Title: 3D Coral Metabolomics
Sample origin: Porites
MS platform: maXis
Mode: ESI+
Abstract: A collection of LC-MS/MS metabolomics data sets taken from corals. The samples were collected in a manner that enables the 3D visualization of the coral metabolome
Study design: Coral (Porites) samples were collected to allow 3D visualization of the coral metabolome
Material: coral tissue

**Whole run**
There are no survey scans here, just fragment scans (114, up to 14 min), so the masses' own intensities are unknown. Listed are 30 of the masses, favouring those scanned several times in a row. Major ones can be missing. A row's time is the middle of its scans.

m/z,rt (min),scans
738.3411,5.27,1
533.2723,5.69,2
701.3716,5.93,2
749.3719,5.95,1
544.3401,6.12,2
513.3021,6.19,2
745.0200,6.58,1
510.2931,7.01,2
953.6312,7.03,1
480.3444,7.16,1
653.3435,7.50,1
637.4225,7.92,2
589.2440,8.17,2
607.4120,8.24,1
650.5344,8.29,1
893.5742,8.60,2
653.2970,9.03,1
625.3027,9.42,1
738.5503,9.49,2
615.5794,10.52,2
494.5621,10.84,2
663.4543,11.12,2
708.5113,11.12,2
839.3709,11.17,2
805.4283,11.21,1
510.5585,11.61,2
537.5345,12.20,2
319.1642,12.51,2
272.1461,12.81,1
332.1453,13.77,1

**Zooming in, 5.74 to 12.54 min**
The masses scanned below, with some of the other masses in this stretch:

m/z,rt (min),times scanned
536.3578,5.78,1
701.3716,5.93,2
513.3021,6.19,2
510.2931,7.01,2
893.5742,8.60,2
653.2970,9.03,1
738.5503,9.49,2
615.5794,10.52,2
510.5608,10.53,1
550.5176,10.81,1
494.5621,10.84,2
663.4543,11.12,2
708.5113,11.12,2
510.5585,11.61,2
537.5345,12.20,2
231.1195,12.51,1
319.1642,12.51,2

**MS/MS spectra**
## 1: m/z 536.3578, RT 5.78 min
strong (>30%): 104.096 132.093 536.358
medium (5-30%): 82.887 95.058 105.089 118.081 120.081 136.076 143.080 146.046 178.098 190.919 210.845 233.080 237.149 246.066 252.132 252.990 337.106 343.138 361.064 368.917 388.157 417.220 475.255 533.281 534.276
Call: Fragments with one fitting formula: 136.076 C8H10NO+, 120.081 C8H10N+.

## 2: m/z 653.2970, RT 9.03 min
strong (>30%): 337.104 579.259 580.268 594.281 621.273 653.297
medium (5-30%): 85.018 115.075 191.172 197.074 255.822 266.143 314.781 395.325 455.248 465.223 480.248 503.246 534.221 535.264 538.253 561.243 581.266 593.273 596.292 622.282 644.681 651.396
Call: Tentative composition C37H41N4O7+. Confidence 0.57.
Assigned peaks:
m/z 115.075 C6H11O2+
m/z 480.248 C27H34N3O5+ loss of C10H7NO2
m/z 561.243 C35H33N2O5+ loss of C2H8N2O2
m/z 579.259 C34H35N4O5+ loss of C3H6O2
m/z 580.268 C36H38NO6+ loss of CH3N3O
m/z 593.273 C35H37N4O5+ loss of C2H4O2
m/z 621.273 C36H37N4O6+ loss of CH4O
m/z 653.297 precursor

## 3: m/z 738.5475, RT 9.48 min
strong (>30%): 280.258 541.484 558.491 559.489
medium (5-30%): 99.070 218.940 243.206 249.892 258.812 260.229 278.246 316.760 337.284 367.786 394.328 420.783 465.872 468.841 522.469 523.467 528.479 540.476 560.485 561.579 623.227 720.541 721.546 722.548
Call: Tentative composition C42H76NO9+. Some main peaks are unassigned, so the spectrum may be mixed.

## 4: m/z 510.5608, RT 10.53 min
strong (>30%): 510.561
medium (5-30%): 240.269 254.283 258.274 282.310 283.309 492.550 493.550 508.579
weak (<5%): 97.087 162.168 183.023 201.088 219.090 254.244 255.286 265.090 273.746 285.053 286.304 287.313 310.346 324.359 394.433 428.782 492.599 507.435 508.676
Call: Tentative composition C34H72NO+.

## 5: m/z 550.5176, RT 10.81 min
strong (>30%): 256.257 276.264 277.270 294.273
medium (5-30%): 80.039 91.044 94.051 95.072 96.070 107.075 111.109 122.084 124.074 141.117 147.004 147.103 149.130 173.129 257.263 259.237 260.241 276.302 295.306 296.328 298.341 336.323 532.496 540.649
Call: Tentative composition C35H68NO3+. Some main peaks are unassigned, so the spectrum may be mixed.

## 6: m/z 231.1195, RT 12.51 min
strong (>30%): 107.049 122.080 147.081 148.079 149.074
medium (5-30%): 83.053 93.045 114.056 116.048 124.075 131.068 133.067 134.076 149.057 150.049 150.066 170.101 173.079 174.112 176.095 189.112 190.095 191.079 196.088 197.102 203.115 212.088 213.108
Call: Losses from the precursor: H2O to 213.108. Fragments with one fitting formula: 122.080 C4H12NO3+.

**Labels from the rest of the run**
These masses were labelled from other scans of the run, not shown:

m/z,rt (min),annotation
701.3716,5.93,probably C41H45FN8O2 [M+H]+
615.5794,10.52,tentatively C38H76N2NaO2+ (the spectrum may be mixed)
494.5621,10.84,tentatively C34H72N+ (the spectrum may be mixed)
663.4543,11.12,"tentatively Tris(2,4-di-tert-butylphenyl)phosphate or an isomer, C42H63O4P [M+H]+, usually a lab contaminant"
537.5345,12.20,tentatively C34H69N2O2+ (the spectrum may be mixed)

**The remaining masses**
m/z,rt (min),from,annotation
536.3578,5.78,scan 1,not assigned
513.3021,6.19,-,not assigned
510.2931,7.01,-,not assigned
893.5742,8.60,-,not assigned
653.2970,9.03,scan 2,tentatively C37H41N4O7+
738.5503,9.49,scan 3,tentatively C42H76NO9+ (the spectrum may be mixed)
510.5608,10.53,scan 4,tentatively C34H72NO+
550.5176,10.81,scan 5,tentatively C35H68NO3+ (the spectrum may be mixed)
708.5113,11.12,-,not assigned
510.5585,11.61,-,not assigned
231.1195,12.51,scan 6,not assigned
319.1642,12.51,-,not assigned